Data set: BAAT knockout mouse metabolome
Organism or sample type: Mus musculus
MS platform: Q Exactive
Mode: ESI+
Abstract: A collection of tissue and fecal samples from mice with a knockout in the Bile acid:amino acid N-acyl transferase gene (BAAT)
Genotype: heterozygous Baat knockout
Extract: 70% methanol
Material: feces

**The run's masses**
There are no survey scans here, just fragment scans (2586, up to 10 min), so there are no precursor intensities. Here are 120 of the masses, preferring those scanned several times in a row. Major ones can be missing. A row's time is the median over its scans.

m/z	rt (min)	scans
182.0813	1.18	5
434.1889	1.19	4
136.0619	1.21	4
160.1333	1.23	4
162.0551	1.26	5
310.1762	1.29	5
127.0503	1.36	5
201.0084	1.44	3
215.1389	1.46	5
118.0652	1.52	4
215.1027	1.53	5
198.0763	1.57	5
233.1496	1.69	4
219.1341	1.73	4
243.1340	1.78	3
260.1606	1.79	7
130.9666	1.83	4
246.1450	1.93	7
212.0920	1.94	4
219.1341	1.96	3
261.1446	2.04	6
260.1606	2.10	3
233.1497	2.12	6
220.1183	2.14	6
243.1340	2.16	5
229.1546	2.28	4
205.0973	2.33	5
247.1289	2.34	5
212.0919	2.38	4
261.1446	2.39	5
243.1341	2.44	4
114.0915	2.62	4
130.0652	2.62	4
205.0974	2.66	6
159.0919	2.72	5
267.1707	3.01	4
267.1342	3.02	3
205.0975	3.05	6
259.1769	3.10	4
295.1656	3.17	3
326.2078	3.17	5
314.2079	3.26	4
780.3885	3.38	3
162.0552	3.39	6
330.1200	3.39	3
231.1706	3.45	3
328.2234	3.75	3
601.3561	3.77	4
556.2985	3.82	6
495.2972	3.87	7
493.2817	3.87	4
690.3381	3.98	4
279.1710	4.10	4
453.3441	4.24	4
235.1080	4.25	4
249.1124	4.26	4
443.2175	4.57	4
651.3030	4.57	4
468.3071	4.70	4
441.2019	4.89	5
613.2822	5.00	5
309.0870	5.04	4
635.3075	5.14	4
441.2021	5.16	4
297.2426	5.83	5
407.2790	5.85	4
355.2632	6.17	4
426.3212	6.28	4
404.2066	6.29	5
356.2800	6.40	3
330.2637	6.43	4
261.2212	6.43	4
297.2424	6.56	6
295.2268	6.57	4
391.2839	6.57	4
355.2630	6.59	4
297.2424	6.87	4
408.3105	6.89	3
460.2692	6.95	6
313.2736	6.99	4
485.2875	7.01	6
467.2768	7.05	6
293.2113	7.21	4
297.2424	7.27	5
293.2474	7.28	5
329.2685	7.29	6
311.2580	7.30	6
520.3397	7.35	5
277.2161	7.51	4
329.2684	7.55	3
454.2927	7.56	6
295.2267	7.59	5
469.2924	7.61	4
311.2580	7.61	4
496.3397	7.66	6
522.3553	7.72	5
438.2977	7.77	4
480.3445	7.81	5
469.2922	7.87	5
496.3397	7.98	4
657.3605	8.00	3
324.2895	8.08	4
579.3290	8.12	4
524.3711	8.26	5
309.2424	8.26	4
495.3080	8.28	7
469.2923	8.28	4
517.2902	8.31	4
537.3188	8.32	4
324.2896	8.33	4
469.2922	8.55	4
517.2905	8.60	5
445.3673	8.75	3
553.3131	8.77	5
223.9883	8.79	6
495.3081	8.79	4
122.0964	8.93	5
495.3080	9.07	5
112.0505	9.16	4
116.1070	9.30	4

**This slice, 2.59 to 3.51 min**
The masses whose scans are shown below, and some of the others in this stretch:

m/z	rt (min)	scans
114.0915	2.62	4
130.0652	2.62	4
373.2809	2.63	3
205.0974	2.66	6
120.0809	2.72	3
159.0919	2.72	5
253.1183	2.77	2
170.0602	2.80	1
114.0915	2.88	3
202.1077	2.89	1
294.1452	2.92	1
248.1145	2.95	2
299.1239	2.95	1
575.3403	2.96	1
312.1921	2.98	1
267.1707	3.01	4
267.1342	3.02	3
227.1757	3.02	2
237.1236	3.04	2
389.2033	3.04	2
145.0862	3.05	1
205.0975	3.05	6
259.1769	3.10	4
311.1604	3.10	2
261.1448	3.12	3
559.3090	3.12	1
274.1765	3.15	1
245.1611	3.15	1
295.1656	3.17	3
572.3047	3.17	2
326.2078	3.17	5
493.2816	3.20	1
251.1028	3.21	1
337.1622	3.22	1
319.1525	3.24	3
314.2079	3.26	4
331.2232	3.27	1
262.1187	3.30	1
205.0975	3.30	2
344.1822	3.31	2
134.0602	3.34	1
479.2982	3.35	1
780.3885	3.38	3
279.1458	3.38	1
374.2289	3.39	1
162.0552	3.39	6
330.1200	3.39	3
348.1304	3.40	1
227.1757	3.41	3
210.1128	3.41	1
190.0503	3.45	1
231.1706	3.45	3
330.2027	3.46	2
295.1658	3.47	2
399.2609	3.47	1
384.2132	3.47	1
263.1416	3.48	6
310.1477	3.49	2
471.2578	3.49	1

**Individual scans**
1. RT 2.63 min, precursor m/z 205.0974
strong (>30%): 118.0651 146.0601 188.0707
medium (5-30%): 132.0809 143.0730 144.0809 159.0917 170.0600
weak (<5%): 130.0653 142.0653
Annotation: [M+H]+, C11H12N2O2, NC(Cc1c[nH]c2ccccc12)C(=O)O, Tryptophan [level 2]. Belongs to Organoheterocyclic compounds / Indoles and derivatives.

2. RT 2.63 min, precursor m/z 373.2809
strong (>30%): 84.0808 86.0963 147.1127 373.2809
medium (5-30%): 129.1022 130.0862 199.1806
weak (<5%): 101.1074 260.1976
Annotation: Putatively isoleucylisoleucyllysine (C18H36N4O4, [M+H]+): CCC(C)C(N)C(=O)NC(C(=O)NC(CCCCN)C(=O)O)C(C)CC Regioisomers cannot be ruled out by MS2. (Organic Polymers / Polypeptides)

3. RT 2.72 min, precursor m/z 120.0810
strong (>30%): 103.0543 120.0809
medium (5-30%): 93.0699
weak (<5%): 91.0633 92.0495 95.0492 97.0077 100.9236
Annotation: Composition C8H10N+; not identified further. May be an in-source fragment.

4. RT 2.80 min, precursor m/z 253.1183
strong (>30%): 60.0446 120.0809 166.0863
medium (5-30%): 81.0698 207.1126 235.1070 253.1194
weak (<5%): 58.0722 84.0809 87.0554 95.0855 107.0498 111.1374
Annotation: Peaks explained: 207.1126 C11H15N2O2+, 166.0863 C9H12NO2+, 120.0809 C8H10N+, 60.0446 C2H6NO+. Formula C12H16N2O4, ion [M+H]+. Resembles Ser-phe (NC(CO)C(=O)NC(Cc1ccccc1)C(=O)O) but not peak for peak; possibly an isomer.

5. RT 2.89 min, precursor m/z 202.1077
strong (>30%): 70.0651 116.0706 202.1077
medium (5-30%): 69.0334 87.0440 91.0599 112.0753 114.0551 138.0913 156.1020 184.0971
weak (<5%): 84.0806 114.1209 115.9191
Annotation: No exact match. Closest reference: 3-hydroxybutyroyl 2-aminopentanoic acid, CCCC(NC(=O)CC(C)O)C(=O)O ([M+H]+ 204.1230), shifted by -2.0157 (-H2). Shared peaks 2, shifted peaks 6. That gives C9H15NO4 ([M+H]+). Most simply two fewer hydrogens (one more ring or double bond), position undetermined. Treat the relationship as a lead only.

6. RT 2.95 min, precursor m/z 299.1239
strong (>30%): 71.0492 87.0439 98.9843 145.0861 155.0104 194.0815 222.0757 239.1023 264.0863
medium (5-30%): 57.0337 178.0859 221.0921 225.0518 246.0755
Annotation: Mass differences fit H2O + NH3 to 264.0863, C2H4O2 to 239.1023. Composition C13H19N2O6+; not identified further. A better scan would help confirm this.

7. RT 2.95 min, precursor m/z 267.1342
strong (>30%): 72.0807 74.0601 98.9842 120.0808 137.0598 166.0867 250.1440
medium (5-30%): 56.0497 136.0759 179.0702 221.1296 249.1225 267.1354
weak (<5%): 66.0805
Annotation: [M+H]+ of C13H18N2O4. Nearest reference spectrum H-Thr-Phe-OH, CC(O)C(N)C(=O)NC(Cc1ccccc1)C(=O)O; the fit is partial, so an isomer is as likely. Compound class: Organic acids and derivatives > Carboxylic acids and derivatives.

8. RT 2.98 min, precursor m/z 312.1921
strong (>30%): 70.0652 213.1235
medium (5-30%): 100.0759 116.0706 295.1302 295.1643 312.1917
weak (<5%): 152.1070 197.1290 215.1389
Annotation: Assigned product ions: 213.1235 C10H17N2O3+, 70.0652 C4H8N+. C15H26N3O4+; most likely C15H25N3O4 as [M+H]+. No structure assigned. Class: Carboxylic acids and derivatives.
Possible structures for C15H25N3O4 [M+H]+ (probability):
  NCCCCC(=O)N1CCCC1C(=O)N1CCCC1C(=O)O (in silico) (0.16)
  Val-pro-pro, CC(C)C(N)C(=O)N1CCCC1C(=O)N1CCCC1C(=O)O (0.08)
  none of these (0.76)

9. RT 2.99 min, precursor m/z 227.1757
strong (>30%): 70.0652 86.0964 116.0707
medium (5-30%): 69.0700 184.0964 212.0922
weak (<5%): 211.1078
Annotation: Composition C12H23N2O2+; not identified further. Class: Carboxylic acids and derivatives.

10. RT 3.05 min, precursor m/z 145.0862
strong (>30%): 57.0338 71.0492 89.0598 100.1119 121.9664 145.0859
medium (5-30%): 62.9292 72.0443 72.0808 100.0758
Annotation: Ion formula probably C7H13O3+. The call may need more than this one scan.

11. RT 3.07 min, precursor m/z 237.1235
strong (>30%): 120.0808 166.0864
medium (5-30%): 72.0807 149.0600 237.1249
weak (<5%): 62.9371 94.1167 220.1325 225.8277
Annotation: Composition C12H17N2O3+; not identified further. Class: Carboxylic acids and derivatives.
Possible structures for C12H16N2O3 [M+H]+ (probability):
  Ala-phe, CC(N)C(=O)NC(Cc1ccccc1)C(=O)O (0.29)
  2-(ethylcarbamoylamino)-3-phenylpropanoic acid, CCNC(=O)NC(Cc1ccccc1)C(=O)O (0.08)
  beta-Ala-Phe, NCCC(=O)NC(Cc1ccccc1)C(=O)O (0.03)
  none of these (0.60)

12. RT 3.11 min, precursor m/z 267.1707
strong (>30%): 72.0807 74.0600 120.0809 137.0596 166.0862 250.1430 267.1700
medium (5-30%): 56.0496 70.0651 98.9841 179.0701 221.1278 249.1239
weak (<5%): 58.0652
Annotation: Composition C14H23N2O3+; not identified further. Class: Phenols.

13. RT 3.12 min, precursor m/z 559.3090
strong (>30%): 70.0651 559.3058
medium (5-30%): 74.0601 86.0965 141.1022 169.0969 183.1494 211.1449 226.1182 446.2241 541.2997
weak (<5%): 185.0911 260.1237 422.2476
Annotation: C24H43N6O9+; most likely C24H42N6O9 as [M+H]+. No structure assigned.

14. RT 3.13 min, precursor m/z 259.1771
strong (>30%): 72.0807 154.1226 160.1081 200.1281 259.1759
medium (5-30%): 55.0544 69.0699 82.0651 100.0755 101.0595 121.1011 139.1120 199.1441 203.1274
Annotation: C11H23N4O3+; most likely C11H22N4O3 as [M+H]+. No structure assigned. Class: Carboxylic acids and derivatives.
Possible structures for C11H22N4O3 [M+H]+ (probability):
  CC(C)C(NC(=O)CCCCNC(=N)N)C(=O)O (in silico) (0.18)
  5-[5-(diaminomethylideneamino)pentanoylamino]pentanoic acid, NC(N)=NCCCCC(=O)NCCCCC(=O)O (0.04)
  none of these (0.78)

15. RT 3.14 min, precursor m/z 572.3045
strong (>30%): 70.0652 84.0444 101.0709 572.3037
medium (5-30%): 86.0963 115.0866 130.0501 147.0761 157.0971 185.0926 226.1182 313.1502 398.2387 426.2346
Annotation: Fragments: 101.0709 C4H9N2O+, 84.0444 C4H6NO+, 70.0652 C4H8N+. C24H42N7O9+; most likely C24H41N7O9 as [M+H]+. No structure assigned. Class: Polypeptides.

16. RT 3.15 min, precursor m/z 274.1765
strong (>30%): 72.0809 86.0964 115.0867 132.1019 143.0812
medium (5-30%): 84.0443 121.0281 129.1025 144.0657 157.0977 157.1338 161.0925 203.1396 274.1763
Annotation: C12H24N3O4+; most likely C12H23N3O4 as [M+H]+. No structure assigned.
Possible structures for C12H23N3O4 [M+H]+ (probability):
  Ala-Ala-Leu, CC(C)CC(NC(=O)C(C)NC(=O)C(C)N)C(=O)O (0.19)
  Ala-Ala-Ile, CCC(C)C(NC(=O)C(C)NC(=O)C(C)N)C(=O)O (0.14)
  none of these (0.67)

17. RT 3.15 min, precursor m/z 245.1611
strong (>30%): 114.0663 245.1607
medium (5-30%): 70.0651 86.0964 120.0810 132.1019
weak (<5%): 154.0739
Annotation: C10H21N4O3+; most likely C10H20N4O3 as [M+H]+. No structure assigned.
Possible structures for C10H20N4O3 [M+H]+ (probability):
  CCC(C)C(NC(=O)CN(C)C(=N)N)C(=O)O (0.11)
  CC(C)CC(NC(=O)CN(C)C(=N)N)C(=O)O (0.10)
  none of these (0.79)

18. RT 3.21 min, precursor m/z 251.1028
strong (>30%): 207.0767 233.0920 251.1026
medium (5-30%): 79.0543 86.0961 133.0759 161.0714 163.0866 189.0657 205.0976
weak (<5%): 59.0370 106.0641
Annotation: Composition C12H15N2O4+; not identified further.

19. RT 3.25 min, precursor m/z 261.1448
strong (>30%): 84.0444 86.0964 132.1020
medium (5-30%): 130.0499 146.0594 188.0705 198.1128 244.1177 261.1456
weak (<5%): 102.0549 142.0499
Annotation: Putatively gamma-Glutamylleucine (C11H20N2O5, [M+H]+): NC(CCC(=O)NC(CC(C)C)C(=O)O)C(=O)O Isomers are not excluded. (Carboxylic acids and derivatives)

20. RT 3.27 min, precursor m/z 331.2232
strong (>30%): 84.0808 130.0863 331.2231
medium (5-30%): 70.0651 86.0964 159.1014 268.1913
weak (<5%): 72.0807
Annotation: Level 3: related to the [M+H]+ ion of Lys-C8:0, CCCCCCCC(=O)NC(CCCCN)C(=O)O, with +C2H2O2 (+58.0055 Da). (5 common, 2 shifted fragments) Formula C16H30N2O5, [M+H]+. The link is tentative.

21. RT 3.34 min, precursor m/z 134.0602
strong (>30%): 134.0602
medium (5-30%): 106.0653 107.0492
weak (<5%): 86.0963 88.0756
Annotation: Fragments: 107.0492 C7H7O+, 106.0653 C7H8N+. C8H8NO+; most likely C8H7NO as [M+H]+. No structure assigned.
Possible structures for C8H7NO [M+H]+ (probability):
  2-Oxindole, O=C1Cc2ccccc2N1 (0.19)
  6-ethenyliminocyclohexa-2,4-dien-1-one, C=CN=C1C=CC=CC1=O (0.03)
  none of these (0.78)

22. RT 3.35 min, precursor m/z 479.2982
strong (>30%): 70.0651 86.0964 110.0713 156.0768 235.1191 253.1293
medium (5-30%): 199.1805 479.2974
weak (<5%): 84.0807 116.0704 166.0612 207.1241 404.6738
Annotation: C23H39N6O5+; most likely C23H38N6O5 as [M+H]+. No structure assigned. Class: Polypeptides.
Possible structures for C23H38N6O5 [M+H]+ (probability):
  CC(C)CC(N)C(=O)NC(CC(C)C)C(=O)N1CCCC1C(=O)NC(Cc1cnc[nH]1)C(=O)O (in silico) (0.05)
  CCC(C)C(NC(=O)C(N)CC(C)C)C(=O)N1CCCC1C(=O)NC(Cc1cnc[nH]1)C(=O)O (in silico) (0.05)
  none of these (0.90)

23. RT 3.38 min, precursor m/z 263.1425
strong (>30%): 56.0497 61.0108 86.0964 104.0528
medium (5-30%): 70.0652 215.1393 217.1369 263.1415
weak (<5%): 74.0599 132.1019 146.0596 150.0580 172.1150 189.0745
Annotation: Assigned product ions: 104.0528 C4H10NS+, 86.0964 C5H12N+, 56.0497 C3H6N+. C11H23N2O3S+; most likely C11H22N2O3S as [M+H]+. No structure assigned. Class: Carboxylic acids and derivatives.

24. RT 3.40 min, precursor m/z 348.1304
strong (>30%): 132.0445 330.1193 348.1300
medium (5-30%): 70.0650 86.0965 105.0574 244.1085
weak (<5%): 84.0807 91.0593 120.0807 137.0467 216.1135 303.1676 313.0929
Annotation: Ion formula probably C15H18N5O5+. Another ion of the same compound would help confirm this.

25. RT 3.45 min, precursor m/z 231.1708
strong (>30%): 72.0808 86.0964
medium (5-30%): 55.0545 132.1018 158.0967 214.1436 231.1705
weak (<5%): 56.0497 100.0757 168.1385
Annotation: Assigned ions: 214.1436 C11H20NO3+, 132.1018 C6H14NO2+, 100.0757 C5H10NO+, 86.0964 C5H12N+, 72.0808 C4H10N+, 55.0545 C4H7+. C11H23N2O3+; most likely C11H22N2O3 as [M+H]+. No structure assigned. Class: Carboxylic acids and derivatives.
Possible structures for C11H22N2O3 [M+H]+ (probability):
  Valylleucine, CC(C)CC(NC(=O)C(N)C(C)C)C(=O)O (0.15)
  ValylIsoleucine, CCC(C)C(NC(=O)C(N)C(C)C)C(=O)O (0.09)
  none of these (0.76)

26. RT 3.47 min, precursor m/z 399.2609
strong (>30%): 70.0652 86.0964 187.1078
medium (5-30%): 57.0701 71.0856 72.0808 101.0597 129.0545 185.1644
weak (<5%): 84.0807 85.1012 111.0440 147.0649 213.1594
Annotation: Fragment formulas: 187.1078 C8H15N2O3+, 185.1644 C10H21N2O+, 86.0964 C5H12N+, 72.0808 C4H10N+, 71.0856 C5H11+, 70.0652 C4H8N+. C19H35N4O5+; most likely C19H34N4O5 as [M+H]+. No structure assigned.
Possible structures for C19H34N4O5 [M+H]+ (probability):
  CC(C)CC(N)C(=O)NC(C(=O)N1CCCC1C(=O)NC(C)C(=O)O)C(C)C (in silico) (0.06)
  CCC(C)C(N)C(=O)NC(C(=O)N1CCCC1C(=O)NC(C)C(=O)O)C(C)C (in silico) (0.04)
  CCC(C)C(NC(=O)C(N)C(C)C)C(=O)N1CCCC1C(=O)NC(C)C(=O)O (in silico) (0.04)
  none of these (0.86)

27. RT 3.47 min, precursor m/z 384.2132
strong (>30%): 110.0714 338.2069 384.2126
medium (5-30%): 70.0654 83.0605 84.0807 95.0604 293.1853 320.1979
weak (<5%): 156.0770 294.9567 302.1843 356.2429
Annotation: C18H30N3O6+; most likely C18H29N3O6 as [M+H]+. No structure assigned.
Possible structures for C18H29N3O6 [M+H]+ (probability):
  O=C(O)CCCCCCCCCC(O)C(=O)NC(Cc1cnc[nH]1)C(=O)O (in silico) (0.12)
  O=C(CCCCCCCC(=O)OCCCO)NC(Cc1c[nH]cn1)C(=O)O (in silico) (0.03)
  none of these (0.85)

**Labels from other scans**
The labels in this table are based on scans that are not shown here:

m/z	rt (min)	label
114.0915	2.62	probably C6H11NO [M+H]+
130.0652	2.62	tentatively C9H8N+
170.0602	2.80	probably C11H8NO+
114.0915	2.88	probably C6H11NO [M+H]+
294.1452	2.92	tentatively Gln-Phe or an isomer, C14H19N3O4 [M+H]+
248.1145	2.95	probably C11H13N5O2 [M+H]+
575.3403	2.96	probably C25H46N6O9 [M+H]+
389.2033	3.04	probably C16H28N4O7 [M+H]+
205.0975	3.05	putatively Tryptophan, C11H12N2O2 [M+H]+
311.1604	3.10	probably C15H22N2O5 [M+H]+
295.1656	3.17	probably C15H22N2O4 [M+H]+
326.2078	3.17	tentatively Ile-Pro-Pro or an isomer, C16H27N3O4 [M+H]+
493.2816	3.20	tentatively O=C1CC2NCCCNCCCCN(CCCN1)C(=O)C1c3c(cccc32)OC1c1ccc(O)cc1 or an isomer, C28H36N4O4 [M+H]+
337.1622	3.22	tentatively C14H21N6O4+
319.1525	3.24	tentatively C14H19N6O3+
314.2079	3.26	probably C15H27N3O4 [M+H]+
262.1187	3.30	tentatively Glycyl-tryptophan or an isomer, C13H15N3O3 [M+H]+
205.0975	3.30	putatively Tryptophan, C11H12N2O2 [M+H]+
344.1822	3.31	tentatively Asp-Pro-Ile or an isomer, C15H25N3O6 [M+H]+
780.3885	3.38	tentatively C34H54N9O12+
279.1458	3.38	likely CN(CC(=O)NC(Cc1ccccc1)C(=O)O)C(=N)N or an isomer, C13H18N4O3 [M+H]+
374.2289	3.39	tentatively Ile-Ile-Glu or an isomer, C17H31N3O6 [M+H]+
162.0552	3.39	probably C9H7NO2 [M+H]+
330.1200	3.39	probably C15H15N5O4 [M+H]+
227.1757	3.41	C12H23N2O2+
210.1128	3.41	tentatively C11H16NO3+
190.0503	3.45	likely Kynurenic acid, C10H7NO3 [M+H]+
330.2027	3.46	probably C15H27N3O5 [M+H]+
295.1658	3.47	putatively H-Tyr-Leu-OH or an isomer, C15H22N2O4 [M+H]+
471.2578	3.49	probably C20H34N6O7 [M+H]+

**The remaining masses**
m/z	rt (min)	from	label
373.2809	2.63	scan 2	putatively isoleucylisoleucyllysine or an isomer, C18H36N4O4 [M+H]+
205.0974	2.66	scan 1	putatively Tryptophan, C11H12N2O2 [M+H]+
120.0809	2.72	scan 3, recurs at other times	C8H10N+ (perhaps background, or a peak's tail)
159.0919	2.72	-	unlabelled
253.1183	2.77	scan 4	tentatively Ser-phe or an isomer, C12H16N2O4 [M+H]+
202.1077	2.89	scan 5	probably C9H15NO4 [M+H]+
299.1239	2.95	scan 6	probably C13H19N2O6+
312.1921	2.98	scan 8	probably C15H25N3O4 [M+H]+
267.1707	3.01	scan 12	C14H23N2O3+
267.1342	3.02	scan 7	tentatively H-Thr-Phe-OH or an isomer, C13H18N2O4 [M+H]+
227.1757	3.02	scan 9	C12H23N2O2+
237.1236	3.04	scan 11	C12H17N2O3+
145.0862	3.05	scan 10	tentatively C7H13O3+
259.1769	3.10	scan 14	probably C11H22N4O3 [M+H]+
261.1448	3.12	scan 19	putatively gamma-Glutamylleucine or an isomer, C11H20N2O5 [M+H]+
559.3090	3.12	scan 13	probably C24H42N6O9 [M+H]+
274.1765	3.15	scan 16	probably C12H23N3O4 [M+H]+
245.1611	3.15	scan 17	probably C10H20N4O3 [M+H]+
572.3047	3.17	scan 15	probably C24H41N7O9 [M+H]+
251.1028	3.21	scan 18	C12H15N2O4+
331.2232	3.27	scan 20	probably C16H30N2O5 [M+H]+
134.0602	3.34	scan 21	probably C8H7NO [M+H]+
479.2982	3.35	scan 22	probably C23H38N6O5 [M+H]+
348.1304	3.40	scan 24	tentatively C15H18N5O5+
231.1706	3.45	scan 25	probably C11H22N2O3 [M+H]+
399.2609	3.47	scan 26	probably C19H34N4O5 [M+H]+
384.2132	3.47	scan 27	probably C18H29N3O6 [M+H]+
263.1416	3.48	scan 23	probably C11H22N2O3S [M+H]+
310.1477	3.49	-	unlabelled